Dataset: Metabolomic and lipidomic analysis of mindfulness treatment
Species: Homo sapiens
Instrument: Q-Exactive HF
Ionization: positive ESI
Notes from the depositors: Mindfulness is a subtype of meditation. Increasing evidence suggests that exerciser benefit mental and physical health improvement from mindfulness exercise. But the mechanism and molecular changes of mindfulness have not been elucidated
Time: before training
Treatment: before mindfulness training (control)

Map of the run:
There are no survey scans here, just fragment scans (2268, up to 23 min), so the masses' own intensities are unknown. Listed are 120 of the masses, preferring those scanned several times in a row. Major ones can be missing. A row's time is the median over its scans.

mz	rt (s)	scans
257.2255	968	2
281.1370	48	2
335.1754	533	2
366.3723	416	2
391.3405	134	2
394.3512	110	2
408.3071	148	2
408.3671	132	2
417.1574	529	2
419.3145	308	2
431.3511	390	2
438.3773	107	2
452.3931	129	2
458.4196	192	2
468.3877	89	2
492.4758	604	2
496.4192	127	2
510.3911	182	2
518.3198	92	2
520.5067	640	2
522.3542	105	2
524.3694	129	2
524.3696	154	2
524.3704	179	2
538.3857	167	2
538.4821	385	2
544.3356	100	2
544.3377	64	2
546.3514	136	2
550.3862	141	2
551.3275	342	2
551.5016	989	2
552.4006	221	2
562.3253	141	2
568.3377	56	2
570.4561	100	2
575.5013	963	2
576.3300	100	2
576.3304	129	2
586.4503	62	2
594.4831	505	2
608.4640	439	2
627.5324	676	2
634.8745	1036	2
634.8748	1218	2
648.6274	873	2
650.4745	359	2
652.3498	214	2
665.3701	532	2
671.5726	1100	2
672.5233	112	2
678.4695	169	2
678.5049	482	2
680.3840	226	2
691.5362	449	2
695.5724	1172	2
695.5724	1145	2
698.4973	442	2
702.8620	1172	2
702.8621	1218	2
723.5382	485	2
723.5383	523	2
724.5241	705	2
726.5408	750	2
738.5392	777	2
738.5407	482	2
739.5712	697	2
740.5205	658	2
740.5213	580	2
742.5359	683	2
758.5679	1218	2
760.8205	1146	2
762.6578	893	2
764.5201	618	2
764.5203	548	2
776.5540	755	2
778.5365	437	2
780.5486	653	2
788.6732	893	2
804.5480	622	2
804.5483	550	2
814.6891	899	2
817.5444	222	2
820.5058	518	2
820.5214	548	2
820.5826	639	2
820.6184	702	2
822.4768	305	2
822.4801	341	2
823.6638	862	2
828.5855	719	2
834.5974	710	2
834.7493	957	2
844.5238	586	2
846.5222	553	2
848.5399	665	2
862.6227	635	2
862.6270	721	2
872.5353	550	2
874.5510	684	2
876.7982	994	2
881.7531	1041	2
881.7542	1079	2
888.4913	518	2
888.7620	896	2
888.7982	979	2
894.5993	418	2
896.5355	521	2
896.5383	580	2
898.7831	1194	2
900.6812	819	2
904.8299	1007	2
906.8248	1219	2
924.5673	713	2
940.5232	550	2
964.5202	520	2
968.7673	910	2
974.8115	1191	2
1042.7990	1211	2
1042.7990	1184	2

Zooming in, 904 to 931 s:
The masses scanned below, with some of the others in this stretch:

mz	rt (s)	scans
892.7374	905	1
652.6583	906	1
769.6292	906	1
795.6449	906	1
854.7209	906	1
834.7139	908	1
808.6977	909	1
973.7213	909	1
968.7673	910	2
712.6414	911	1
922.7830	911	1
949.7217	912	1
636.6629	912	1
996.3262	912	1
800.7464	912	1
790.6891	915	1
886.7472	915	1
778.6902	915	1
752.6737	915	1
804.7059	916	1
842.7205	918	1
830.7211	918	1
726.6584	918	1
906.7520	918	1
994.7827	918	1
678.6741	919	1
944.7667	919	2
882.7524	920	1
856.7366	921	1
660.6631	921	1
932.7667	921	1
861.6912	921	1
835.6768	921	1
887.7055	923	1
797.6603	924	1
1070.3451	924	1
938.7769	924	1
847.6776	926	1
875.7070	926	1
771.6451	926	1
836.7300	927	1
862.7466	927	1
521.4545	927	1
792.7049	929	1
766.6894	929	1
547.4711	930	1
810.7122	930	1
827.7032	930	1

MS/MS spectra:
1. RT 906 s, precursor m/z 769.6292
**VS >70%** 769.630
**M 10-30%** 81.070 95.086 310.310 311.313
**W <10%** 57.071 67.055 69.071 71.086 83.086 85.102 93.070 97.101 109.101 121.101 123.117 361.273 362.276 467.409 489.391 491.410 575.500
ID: Composition C47H86NaO6+; not identified further. Confidence 0.92. Likely class: Glycerolipids.
Peaks: 769.630 = C47H86NaO6+ precursor | 575.500 = C35H68NaO4+ | 491.410 = C31H55O4+ | 489.391 = C29H54NaO4+ | 123.117 = C9H15+ | 121.101 = C9H13+ | 109.101 = C8H13+ | 97.101 = C7H13+ | 95.086 = C7H11+ | 93.070 = C7H9+ | 85.102 = C6H13+ | 83.086 = C6H11+ | 81.070 = C6H9+ | 71.086 = C5H11+ | 69.071 = C5H9+ | 67.055 = C5H7+ | 57.071 = C4H9+

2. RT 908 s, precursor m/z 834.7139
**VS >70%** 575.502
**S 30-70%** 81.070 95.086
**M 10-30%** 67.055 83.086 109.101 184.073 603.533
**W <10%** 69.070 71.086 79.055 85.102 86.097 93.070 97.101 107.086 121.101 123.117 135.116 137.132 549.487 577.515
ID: Tentative composition C51H96NO7+. This ion alone may not settle the call. Confidence 0.66.
Peaks: 603.533 = C39H71O4+ | 575.502 = C37H67O4+ | 123.117 = C9H15+ | 121.101 = C9H13+ | 109.101 = C8H13+ | 97.101 = C7H13+ | 95.086 = C7H11+ | 93.070 = C7H9+ | 85.102 = C6H13+ | 83.086 = C6H11+ | 81.070 = C6H9+ | 79.055 = C6H7+ | 71.086 = C5H11+ | 69.070 = C5H9+ | 67.055 = C5H7+

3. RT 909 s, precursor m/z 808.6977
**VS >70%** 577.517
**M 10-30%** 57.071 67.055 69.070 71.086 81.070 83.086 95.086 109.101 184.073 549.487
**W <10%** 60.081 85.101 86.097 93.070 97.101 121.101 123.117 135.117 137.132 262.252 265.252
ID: By mass alone: 135.117 C10H15+, 121.101 C9H13+, 109.101 C8H13+, 97.101 C7H13+, 95.086 C7H11+, 85.101 C6H13+, 83.086 C6H11+, 81.070 C6H9+, 71.086 C5H11+, 69.070 C5H9+, 67.055 C5H7+, 57.071 C4H9+. Formula: undetermined. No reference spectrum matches.

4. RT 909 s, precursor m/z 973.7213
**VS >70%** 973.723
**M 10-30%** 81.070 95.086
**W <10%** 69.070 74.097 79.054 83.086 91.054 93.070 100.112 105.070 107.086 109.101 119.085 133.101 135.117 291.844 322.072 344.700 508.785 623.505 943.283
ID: Tentative composition C63H98NaO6+.
Peaks: 973.723 = C63H98NaO6+ precursor | 623.505 = C41H67O4+ | 135.117 = C10H15+ | 133.101 = C10H13+ | 119.085 = C9H11+ | 109.101 = C8H13+ | 107.086 = C8H11+ | 105.070 = C8H9+ | 95.086 = C7H11+ | 93.070 = C7H9+ | 91.054 = C7H7+ | 83.086 = C6H11+ | 81.070 = C6H9+ | 79.054 = C6H7+ | 69.070 = C5H9+

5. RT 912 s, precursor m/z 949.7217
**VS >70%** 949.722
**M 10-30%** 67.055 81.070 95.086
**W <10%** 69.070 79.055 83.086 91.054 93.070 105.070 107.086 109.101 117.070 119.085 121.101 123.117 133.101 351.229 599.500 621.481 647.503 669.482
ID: Tentative composition C61H98NaO6+.
Peaks: 949.722 = C61H98NaO6+ precursor | 599.500 = C37H68NaO4+ | 351.229 = C22H32NaO2+ | 133.101 = C10H13+ | 123.117 = C9H15+ | 121.101 = C9H13+ | 119.085 = C9H11+ | 117.070 = C9H9+ | 109.101 = C8H13+ | 107.086 = C8H11+ | 105.070 = C8H9+ | 95.086 = C7H11+ | 93.070 = C7H9+ | 91.054 = C7H7+ | 83.086 = C6H11+ | 81.070 = C6H9+ | 79.055 = C6H7+ | 69.070 = C5H9+ | 67.055 = C5H7+

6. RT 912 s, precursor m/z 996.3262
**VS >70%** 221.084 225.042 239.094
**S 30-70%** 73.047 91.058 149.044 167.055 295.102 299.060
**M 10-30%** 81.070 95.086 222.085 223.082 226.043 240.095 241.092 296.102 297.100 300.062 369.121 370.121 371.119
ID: Likely siloxane background ion. Confidence 0.95.

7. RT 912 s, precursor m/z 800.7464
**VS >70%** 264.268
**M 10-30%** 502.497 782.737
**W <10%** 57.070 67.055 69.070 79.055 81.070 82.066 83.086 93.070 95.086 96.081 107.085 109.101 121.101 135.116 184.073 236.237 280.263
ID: Neutral losses: H2O to 782.737. By mass alone: 82.066 C5H8N+. Formula: undetermined. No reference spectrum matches.

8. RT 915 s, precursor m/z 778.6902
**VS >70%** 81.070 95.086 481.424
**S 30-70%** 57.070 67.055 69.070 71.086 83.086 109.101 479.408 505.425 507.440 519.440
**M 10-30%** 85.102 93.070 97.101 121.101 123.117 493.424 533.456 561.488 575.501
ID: Lipid: TG 45:2 (C48H88O6, [M+NH4]+).
Peaks: 561.488 = C36H65O4+ | 533.456 = C34H61O4+ | 519.440 = C33H59O4+ | 507.440 = C32H59O4+ | 505.425 = C32H57O4+ | 493.424 = C31H57O4+ | 481.424 = C30H57O4+ | 479.408 = C30H55O4+ | 123.117 = C9H15+ | 121.101 = C9H13+ | 109.101 = C8H13+ | 97.101 = C7H13+ | 95.086 = C7H11+ | 93.070 = C7H9+ | 85.102 = C6H13+ | 83.086 = C6H11+ | 81.070 = C6H9+ | 71.086 = C5H11+ | 69.070 = C5H9+ | 67.055 = C5H7+ | 57.070 = C4H9+

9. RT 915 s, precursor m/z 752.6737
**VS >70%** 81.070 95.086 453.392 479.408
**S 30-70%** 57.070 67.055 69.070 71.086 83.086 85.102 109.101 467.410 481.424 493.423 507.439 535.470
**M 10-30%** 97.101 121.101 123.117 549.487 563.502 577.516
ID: Lipid: TG 43:1 (C46H86O6, [M+NH4]+). Sum composition; the individual chains are not resolved.
Peaks: 563.502 = C36H67O4+ | 549.487 = C35H65O4+ | 535.470 = C34H63O4+ | 507.439 = C32H59O4+ | 481.424 = C30H57O4+ | 479.408 = C30H55O4+ | 467.410 = C29H55O4+ | 453.392 = C28H53O4+ | 123.117 = C9H15+ | 121.101 = C9H13+ | 109.101 = C8H13+ | 97.101 = C7H13+ | 95.086 = C7H11+ | 85.102 = C6H13+ | 83.086 = C6H11+ | 81.070 = C6H9+ | 71.086 = C5H11+ | 69.070 = C5H9+ | 67.055 = C5H7+ | 57.070 = C4H9+

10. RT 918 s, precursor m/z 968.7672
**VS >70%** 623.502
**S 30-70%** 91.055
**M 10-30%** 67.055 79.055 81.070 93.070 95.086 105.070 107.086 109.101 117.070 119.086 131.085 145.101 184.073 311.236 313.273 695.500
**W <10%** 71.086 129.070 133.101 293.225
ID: [M+NH4]+ of TG 60:12, C63H98O6 (rule-based lipid annotation).
Peaks: 623.502 = C41H67O4+ | 313.273 = C19H37O3+ | 145.101 = C11H13+ | 133.101 = C10H13+ | 131.085 = C10H11+ | 129.070 = C10H9+ | 119.086 = C9H11+ | 117.070 = C9H9+ | 109.101 = C8H13+ | 107.086 = C8H11+ | 105.070 = C8H9+ | 95.086 = C7H11+ | 93.070 = C7H9+ | 91.055 = C7H7+ | 81.070 = C6H9+ | 79.055 = C6H7+ | 71.086 = C5H11+ | 67.055 = C5H7+

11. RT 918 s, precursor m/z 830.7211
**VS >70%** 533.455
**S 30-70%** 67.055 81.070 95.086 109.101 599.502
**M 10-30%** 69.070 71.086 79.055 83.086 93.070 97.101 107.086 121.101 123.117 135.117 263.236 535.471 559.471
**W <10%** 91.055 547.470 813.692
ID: [M+NH4]+ of TG 49:4, C52H92O6 (rule-based lipid annotation). Only the total of carbons and double bonds is known.
Peaks: 599.502 = C39H67O4+ | 559.471 = C36H63O4+ | 547.470 = C35H63O4+ | 535.471 = C34H63O4+ | 533.455 = C34H61O4+ | 263.236 = C18H31O+ | 135.117 = C10H15+ | 123.117 = C9H15+ | 121.101 = C9H13+ | 109.101 = C8H13+ | 107.086 = C8H11+ | 97.101 = C7H13+ | 95.086 = C7H11+ | 93.070 = C7H9+ | 91.055 = C7H7+ | 83.086 = C6H11+ | 81.070 = C6H9+ | 79.055 = C6H7+ | 71.086 = C5H11+ | 69.070 = C5H9+ | 67.055 = C5H7+

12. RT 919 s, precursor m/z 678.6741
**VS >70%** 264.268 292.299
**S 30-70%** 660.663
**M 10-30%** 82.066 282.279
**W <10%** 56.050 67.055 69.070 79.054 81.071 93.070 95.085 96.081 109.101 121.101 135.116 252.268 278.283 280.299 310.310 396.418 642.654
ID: Lipid: Cer 44:1;O2 (C44H87NO3, [M+H]+).
Peaks: 660.663 = C44H86NO2+ (loss of H2O) | 642.654 = C44H84NO+ (loss of 2 H2O) | 310.310 = C20H40NO+ | 292.299 = C20H38N+ | 282.279 = C18H36NO+ | 280.299 = C19H38N+ | 264.268 = C18H34N+ | 82.066 = C5H8N+ | 81.071 = C6H9+

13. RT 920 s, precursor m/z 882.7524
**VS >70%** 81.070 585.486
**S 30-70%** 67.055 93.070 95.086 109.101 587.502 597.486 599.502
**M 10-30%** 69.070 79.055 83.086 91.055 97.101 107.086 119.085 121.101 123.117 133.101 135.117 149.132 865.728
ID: [M+NH4]+ of TG 53:6, C56H96O6 (rule-based lipid annotation).
Peaks: 865.728 = C56H97O6+ (loss of NH3) | 599.502 = C39H67O4+ | 597.486 = C39H65O4+ | 587.502 = C38H67O4+ | 585.486 = C38H65O4+ | 149.132 = C11H17+ | 135.117 = C10H15+ | 133.101 = C10H13+ | 123.117 = C9H15+ | 121.101 = C9H13+ | 119.085 = C9H11+ | 109.101 = C8H13+ | 107.086 = C8H11+ | 97.101 = C7H13+ | 95.086 = C7H11+ | 93.070 = C7H9+ | 91.055 = C7H7+ | 83.086 = C6H11+ | 81.070 = C6H9+ | 79.055 = C6H7+ | 69.070 = C5H9+ | 67.055 = C5H7+

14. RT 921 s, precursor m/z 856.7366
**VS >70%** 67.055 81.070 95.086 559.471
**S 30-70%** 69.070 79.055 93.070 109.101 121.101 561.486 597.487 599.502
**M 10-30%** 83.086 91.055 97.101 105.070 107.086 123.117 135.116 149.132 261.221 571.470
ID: [M+NH4]+ of TG 51:5, C54H94O6 (rule-based lipid annotation).
Peaks: 599.502 = C39H67O4+ | 597.487 = C39H65O4+ | 561.486 = C36H65O4+ | 559.471 = C36H63O4+ | 261.221 = C18H29O+ | 149.132 = C11H17+ | 135.116 = C10H15+ | 123.117 = C9H15+ | 121.101 = C9H13+ | 109.101 = C8H13+ | 107.086 = C8H11+ | 105.070 = C8H9+ | 97.101 = C7H13+ | 95.086 = C7H11+ | 93.070 = C7H9+ | 91.055 = C7H7+ | 83.086 = C6H11+ | 81.070 = C6H9+ | 79.055 = C6H7+ | 69.070 = C5H9+ | 67.055 = C5H7+

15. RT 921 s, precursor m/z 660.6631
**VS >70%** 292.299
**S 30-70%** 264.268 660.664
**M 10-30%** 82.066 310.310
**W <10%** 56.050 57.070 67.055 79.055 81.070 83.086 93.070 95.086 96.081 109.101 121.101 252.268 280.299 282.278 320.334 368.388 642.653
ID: Appears at about the same time as scan 12, and the two masses fit one molecule, C44H87NO3, as [M+H]+ there and [M+H-H2O]+ here. The ion is then C44H86NO2+.
Peaks: 660.664 = C44H86NO2+ precursor | 642.653 = C44H84NO+ (loss of H2O) | 310.310 = C20H40NO+ | 292.299 = C20H38N+ | 282.278 = C18H36NO+ | 264.268 = C18H34N+ | 252.268 = C17H34N+ | 82.066 = C5H8N+

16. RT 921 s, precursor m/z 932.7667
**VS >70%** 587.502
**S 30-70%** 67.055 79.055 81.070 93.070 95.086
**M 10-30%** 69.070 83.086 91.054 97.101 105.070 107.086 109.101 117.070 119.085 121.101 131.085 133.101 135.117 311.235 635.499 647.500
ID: C60H102NO6+; most likely C60H98O6 as [M+NH4]+. No structure assigned. Confidence 0.99. Likely class: Glycerolipids.
Peaks: 587.502 = C38H67O4+ | 135.117 = C10H15+ | 133.101 = C10H13+ | 131.085 = C10H11+ | 121.101 = C9H13+ | 119.085 = C9H11+ | 117.070 = C9H9+ | 109.101 = C8H13+ | 107.086 = C8H11+ | 105.070 = C8H9+ | 97.101 = C7H13+ | 95.086 = C7H11+ | 93.070 = C7H9+ | 91.054 = C7H7+ | 83.086 = C6H11+ | 81.070 = C6H9+ | 79.055 = C6H7+ | 69.070 = C5H9+ | 67.055 = C5H7+

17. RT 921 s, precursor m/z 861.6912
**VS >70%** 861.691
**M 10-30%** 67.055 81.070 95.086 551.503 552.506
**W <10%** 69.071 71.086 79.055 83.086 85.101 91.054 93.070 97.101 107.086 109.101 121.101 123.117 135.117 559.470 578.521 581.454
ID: Appears at about the same time as scan 14, and together they fit one molecule, C54H94O6, as [M+NH4]+ there and [M+Na]+ here. The ion is then C54H94NaO6+.
Peaks: 861.691 = C54H94NaO6+ precursor | 581.454 = C36H62NaO4+ | 559.470 = C34H64NaO4+ | 135.117 = C10H15+ | 123.117 = C9H15+ | 121.101 = C9H13+ | 109.101 = C8H13+ | 107.086 = C8H11+ | 97.101 = C7H13+ | 95.086 = C7H11+ | 93.070 = C7H9+ | 91.054 = C7H7+ | 85.101 = C6H13+ | 83.086 = C6H11+ | 81.070 = C6H9+ | 79.055 = C6H7+ | 71.086 = C5H11+ | 69.071 = C5H9+ | 67.055 = C5H7+

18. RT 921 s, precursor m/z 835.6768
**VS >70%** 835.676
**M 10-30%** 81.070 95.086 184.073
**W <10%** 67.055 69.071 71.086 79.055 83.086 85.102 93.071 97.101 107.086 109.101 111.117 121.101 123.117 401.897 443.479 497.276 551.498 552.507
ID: Comes out with scan 11, and together they fit one molecule, C52H92O6, as [M+NH4]+ there and [M+Na]+ here. Without that clue: By mass alone: 123.117 C9H15+, 121.101 C9H13+, 111.117 C8H15+, 109.101 C8H13+, 107.086 C8H11+, 97.101 C7H13+, 95.086 C7H11+, 85.102 C6H13+, 83.086 C6H11+, 81.070 C6H9+, 79.055 C6H7+, 71.086 C5H11+, 69.071 C5H9+, 67.055 C5H7+. Formula: undetermined. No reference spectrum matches.

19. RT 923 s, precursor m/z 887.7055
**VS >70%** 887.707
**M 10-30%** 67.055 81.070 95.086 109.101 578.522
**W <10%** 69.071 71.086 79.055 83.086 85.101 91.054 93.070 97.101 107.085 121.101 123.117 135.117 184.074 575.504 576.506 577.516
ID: Comes out with scan 13, and the two masses fit one molecule, C56H96O6, as [M+NH4]+ there and [M+Na]+ here. That would make the ion C56H96NaO6+.
Peaks: 887.707 = C56H96NaO6+ precursor | 577.516 = C35H70NaO4+ | 575.504 = C37H67O4+ | 135.117 = C10H15+ | 123.117 = C9H15+ | 121.101 = C9H13+ | 109.101 = C8H13+ | 107.085 = C8H11+ | 97.101 = C7H13+ | 95.086 = C7H11+ | 93.070 = C7H9+ | 91.054 = C7H7+ | 85.101 = C6H13+ | 83.086 = C6H11+ | 81.070 = C6H9+ | 79.055 = C6H7+ | 71.086 = C5H11+ | 69.071 = C5H9+ | 67.055 = C5H7+

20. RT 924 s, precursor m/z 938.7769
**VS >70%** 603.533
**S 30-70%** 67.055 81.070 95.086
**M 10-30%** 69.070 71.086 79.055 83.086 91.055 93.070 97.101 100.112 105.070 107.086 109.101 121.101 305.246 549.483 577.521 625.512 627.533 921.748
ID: By mass alone: 121.101 C9H13+, 109.101 C8H13+, 107.086 C8H11+, 105.070 C8H9+, 100.112 C6H14N+, 97.101 C7H13+, 95.086 C7H11+, 93.070 C7H9+, 91.055 C7H7+, 83.086 C6H11+, 81.070 C6H9+, 79.055 C6H7+, 71.086 C5H11+, 69.070 C5H9+, 67.055 C5H7+. Formula: undetermined. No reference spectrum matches.

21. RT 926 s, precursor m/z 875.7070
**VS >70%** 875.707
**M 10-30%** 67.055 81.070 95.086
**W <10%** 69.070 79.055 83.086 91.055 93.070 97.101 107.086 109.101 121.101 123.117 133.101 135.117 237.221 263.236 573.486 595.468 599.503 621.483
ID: C55H96NaO6+; most likely C55H96O6 as [M+Na]+. No structure assigned. Confidence 0.91. Likely class: Glycerolipids.
Peaks: 875.707 = C55H96NaO6+ precursor | 573.486 = C35H66NaO4+ | 237.221 = C16H29O+ | 135.117 = C10H15+ | 133.101 = C10H13+ | 123.117 = C9H15+ | 121.101 = C9H13+ | 109.101 = C8H13+ | 107.086 = C8H11+ | 97.101 = C7H13+ | 95.086 = C7H11+ | 93.070 = C7H9+ | 91.055 = C7H7+ | 83.086 = C6H11+ | 81.070 = C6H9+ | 79.055 = C6H7+ | 69.070 = C5H9+ | 67.055 = C5H7+

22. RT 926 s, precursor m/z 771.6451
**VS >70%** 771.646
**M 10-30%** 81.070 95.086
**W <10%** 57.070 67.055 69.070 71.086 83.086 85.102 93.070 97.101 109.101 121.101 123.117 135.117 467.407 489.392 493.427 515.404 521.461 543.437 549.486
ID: C47H88NaO6+; most likely C47H88O6 as [M+Na]+. No structure assigned. Confidence 0.78.
Peaks: 771.646 = C47H88NaO6+ precursor | 549.486 = C33H66NaO4+ | 543.437 = C33H60NaO4+ | 493.427 = C31H57O4+ | 489.392 = C29H54NaO4+ | 467.407 = C27H56NaO4+ | 135.117 = C10H15+ | 123.117 = C9H15+ | 121.101 = C9H13+ | 109.101 = C8H13+ | 97.101 = C7H13+ | 95.086 = C7H11+ | 93.070 = C7H9+ | 85.102 = C6H13+ | 83.086 = C6H11+ | 81.070 = C6H9+ | 71.086 = C5H11+ | 69.070 = C5H9+ | 67.055 = C5H7+ | 57.070 = C4H9+

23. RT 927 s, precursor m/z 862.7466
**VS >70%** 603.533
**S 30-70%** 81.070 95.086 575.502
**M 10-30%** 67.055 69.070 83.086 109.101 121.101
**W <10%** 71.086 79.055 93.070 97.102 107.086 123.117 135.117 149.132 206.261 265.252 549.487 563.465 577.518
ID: Tentative composition C53H100NO7+. This ion alone may not settle the call. Confidence 0.72.
Peaks: 603.533 = C39H71O4+ | 577.518 = C37H69O4+ | 575.502 = C37H67O4+ | 563.465 = C35H63O5+ | 549.487 = C35H65O4+ | 149.132 = C11H17+ | 135.117 = C10H15+ | 123.117 = C9H15+ | 121.101 = C9H13+ | 109.101 = C8H13+ | 107.086 = C8H11+ | 97.102 = C7H13+ | 95.086 = C7H11+ | 93.070 = C7H9+ | 83.086 = C6H11+ | 81.070 = C6H9+ | 79.055 = C6H7+ | 71.086 = C5H11+ | 69.070 = C5H9+ | 67.055 = C5H7+

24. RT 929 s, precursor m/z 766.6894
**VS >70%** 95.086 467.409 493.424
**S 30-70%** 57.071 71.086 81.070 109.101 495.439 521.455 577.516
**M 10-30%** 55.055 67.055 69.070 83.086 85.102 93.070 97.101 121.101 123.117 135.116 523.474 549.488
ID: Elutes with scan 22, and the two masses fit one molecule, C47H88O6, as [M+Na]+ there and [M+NH4]+ here. Level 3: TG 44:1 | C47H88O6 | [M+NH4]+. Sum composition; the individual chains are not resolved.
Peaks: 549.488 = C35H65O4+ | 523.474 = C33H63O4+ | 521.455 = C33H61O4+ | 495.439 = C31H59O4+ | 493.424 = C31H57O4+ | 467.409 = C29H55O4+ | 135.116 = C10H15+ | 123.117 = C9H15+ | 121.101 = C9H13+ | 109.101 = C8H13+ | 97.101 = C7H13+ | 95.086 = C7H11+ | 93.070 = C7H9+ | 85.102 = C6H13+ | 83.086 = C6H11+ | 81.070 = C6H9+ | 71.086 = C5H11+ | 69.070 = C5H9+ | 67.055 = C5H7+ | 57.071 = C4H9+ | 55.055 = C4H7+

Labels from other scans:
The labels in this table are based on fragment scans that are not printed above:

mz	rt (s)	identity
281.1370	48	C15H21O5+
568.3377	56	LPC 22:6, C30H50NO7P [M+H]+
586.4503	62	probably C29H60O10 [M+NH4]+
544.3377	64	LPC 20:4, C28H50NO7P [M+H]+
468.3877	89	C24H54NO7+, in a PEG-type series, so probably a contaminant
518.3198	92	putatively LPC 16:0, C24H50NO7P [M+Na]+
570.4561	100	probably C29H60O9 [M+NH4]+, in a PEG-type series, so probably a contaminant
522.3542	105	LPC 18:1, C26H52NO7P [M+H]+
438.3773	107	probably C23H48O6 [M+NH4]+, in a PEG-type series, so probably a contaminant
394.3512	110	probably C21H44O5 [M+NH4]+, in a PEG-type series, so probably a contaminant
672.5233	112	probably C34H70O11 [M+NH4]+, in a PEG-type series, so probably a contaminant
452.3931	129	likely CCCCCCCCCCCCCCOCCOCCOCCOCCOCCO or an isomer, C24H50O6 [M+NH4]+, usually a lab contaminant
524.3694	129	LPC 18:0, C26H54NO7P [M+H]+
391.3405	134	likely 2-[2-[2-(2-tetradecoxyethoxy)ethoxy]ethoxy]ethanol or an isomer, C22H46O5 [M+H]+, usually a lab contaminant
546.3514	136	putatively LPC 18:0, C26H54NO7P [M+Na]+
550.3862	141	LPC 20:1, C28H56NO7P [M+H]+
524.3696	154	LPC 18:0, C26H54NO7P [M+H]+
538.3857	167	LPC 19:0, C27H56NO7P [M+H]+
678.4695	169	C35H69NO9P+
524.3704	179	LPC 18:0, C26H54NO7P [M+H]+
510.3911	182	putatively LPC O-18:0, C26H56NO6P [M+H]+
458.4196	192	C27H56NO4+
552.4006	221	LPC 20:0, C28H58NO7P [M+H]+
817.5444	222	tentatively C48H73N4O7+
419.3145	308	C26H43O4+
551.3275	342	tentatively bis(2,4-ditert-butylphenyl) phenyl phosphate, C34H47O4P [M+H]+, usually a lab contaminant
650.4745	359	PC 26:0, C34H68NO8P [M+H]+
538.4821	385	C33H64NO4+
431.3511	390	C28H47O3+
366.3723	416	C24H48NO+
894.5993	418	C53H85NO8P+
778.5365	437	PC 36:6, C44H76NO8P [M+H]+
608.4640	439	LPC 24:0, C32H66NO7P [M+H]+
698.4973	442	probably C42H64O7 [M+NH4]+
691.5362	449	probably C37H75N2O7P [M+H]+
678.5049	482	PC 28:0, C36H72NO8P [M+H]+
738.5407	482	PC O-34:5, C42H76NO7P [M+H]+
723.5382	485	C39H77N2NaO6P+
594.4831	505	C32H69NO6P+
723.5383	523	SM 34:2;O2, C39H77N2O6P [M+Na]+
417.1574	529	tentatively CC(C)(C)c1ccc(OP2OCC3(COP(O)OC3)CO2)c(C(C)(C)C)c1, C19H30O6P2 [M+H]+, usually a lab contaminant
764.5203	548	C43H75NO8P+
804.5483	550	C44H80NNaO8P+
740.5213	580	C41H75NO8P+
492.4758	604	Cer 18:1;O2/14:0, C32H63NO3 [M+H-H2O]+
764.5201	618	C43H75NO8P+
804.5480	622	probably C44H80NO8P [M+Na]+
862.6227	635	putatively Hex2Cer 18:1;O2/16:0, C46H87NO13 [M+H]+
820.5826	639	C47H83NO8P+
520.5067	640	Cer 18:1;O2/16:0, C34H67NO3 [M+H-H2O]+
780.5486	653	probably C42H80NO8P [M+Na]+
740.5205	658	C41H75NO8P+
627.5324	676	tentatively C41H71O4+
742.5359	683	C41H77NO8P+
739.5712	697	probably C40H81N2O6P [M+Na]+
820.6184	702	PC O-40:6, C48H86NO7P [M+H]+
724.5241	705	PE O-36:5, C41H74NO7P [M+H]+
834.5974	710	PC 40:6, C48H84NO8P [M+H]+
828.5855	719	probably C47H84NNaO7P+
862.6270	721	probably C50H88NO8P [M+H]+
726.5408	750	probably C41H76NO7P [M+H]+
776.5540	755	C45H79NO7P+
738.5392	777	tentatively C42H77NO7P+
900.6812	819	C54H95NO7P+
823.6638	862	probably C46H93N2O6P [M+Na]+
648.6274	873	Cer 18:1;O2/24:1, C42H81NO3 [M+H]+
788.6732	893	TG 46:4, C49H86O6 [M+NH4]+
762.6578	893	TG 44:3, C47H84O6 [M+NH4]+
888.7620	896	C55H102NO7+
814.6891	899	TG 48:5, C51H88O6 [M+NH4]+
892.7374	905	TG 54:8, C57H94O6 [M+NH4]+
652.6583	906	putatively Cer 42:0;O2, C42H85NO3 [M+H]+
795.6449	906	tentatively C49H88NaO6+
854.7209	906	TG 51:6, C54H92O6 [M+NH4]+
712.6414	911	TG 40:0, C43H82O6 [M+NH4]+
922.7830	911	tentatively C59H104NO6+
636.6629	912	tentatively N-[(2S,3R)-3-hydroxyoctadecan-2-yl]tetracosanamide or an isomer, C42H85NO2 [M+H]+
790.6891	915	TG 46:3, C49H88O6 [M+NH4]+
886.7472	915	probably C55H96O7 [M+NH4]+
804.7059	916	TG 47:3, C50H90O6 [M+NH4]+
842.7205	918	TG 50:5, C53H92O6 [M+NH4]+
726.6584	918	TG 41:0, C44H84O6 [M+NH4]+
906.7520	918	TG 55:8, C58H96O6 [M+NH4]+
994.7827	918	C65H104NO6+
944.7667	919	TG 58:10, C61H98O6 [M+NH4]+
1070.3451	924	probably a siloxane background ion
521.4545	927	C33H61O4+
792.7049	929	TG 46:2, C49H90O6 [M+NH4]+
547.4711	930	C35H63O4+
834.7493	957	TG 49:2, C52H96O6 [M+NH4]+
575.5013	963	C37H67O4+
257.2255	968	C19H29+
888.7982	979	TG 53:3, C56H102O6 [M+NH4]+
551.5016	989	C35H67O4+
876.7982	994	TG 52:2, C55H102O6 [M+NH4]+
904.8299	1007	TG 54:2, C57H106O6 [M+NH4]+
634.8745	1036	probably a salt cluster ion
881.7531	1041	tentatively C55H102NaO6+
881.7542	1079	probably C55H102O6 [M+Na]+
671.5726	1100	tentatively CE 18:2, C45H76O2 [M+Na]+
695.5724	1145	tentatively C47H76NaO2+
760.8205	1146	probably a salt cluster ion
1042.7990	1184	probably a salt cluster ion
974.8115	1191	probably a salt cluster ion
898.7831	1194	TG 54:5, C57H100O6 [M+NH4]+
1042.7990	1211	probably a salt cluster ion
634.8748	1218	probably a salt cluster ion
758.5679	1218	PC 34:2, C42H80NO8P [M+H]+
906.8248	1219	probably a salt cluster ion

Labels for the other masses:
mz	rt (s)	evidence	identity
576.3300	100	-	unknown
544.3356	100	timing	probably [M+Na]+ of the molecule that gives 522.3542 (LPC 18:1)
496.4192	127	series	probably an ethoxylated polymer, one of a series 44.026 Da apart in neutral mass
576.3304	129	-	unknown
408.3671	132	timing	probably [M+NH4]+ of the molecule that gives 391.3405 (C22H46O5), usually a lab contaminant
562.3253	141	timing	probably [M+K]+ of the molecule that gives 546.3514 (putatively LPC 18:0)
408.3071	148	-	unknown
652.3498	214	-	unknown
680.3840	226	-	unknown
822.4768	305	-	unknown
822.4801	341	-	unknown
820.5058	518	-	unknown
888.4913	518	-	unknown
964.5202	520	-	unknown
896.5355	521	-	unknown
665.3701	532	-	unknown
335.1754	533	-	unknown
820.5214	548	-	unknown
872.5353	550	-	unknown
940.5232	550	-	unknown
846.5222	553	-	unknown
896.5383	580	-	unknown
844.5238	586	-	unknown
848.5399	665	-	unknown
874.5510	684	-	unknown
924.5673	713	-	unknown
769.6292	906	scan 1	C47H86NaO6+
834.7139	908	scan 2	tentatively C51H96NO7+
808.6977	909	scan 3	unknown
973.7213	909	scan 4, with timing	probably [M+Na]+ of the molecule that gives 968.7673 (TG 60:12)
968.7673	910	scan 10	TG 60:12, C63H98O6 [M+NH4]+
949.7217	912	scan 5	tentatively C61H98NaO6+
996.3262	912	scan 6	probably a siloxane background ion
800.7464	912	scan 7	unknown
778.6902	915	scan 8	TG 45:2, C48H88O6 [M+NH4]+
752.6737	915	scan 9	TG 43:1, C46H86O6 [M+NH4]+
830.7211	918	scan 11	TG 49:4, C52H92O6 [M+NH4]+
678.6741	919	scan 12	Cer 44:1;O2, C44H87NO3 [M+H]+
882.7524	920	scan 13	TG 53:6, C56H96O6 [M+NH4]+
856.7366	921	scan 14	TG 51:5, C54H94O6 [M+NH4]+
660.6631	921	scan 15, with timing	probably [M+H-H2O]+ of the molecule that gives 678.6741 (Cer 44:1;O2)
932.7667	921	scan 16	probably C60H98O6 [M+NH4]+
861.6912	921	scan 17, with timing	probably [M+Na]+ of the molecule that gives 856.7366 (TG 51:5)
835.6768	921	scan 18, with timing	probably [M+Na]+ of the molecule that gives 830.7211 (TG 49:4)
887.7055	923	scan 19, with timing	probably [M+Na]+ of the molecule that gives 882.7524 (TG 53:6)
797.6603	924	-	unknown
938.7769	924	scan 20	unknown
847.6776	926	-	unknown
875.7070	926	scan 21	probably C55H96O6 [M+Na]+
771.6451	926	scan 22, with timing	probably [M+Na]+ of the molecule that gives 766.6894 (TG 44:1)
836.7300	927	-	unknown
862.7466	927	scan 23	tentatively C53H100NO7+
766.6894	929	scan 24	TG 44:1, C47H88O6 [M+NH4]+
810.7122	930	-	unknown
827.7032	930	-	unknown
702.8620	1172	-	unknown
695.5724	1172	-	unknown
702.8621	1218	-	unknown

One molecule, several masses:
- At 105 s, 2 masses probably come from one molecule, LPC 18:1 (C26H52NO7P): 522.3542 [M+H]+ and 544.3356 [M+Na]+.
- At 134 s, 2 masses probably come from one molecule, likely 2-[2-[2-(2-tetradecoxyethoxy)ethoxy]ethoxy]ethanol or an isomer (C22H46O5), usually a lab contaminant: 391.3405 [M+H]+ and 408.3671 [M+NH4]+.
- At 136 s, 2 masses probably come from one molecule, putatively LPC 18:0 (C26H54NO7P): 546.3514 [M+Na]+ and 562.3253 [M+K]+.
- At 910 s, 2 masses probably come from one molecule, TG 60:12 (C63H98O6): 968.7673 [M+NH4]+ and 973.7213 [M+Na]+.
- At 918 s, 2 masses probably come from one molecule, TG 49:4 (C52H92O6): 830.7211 [M+NH4]+ and 835.6768 [M+Na]+.
- At 919 s, 2 masses probably come from one molecule, Cer 44:1;O2 (C44H87NO3): 678.6741 [M+H]+ and 660.6631 [M+H-H2O]+.
- At 920 s, 2 masses probably come from one molecule, TG 53:6 (C56H96O6): 882.7524 [M+NH4]+ and 887.7055 [M+Na]+.
- At 921 s, 2 masses probably come from one molecule, TG 51:5 (C54H94O6): 856.7366 [M+NH4]+ and 861.6912 [M+Na]+.
- At 929 s, 2 masses probably come from one molecule, TG 44:1 (C47H88O6): 766.6894 [M+NH4]+ and 771.6451 [M+Na]+.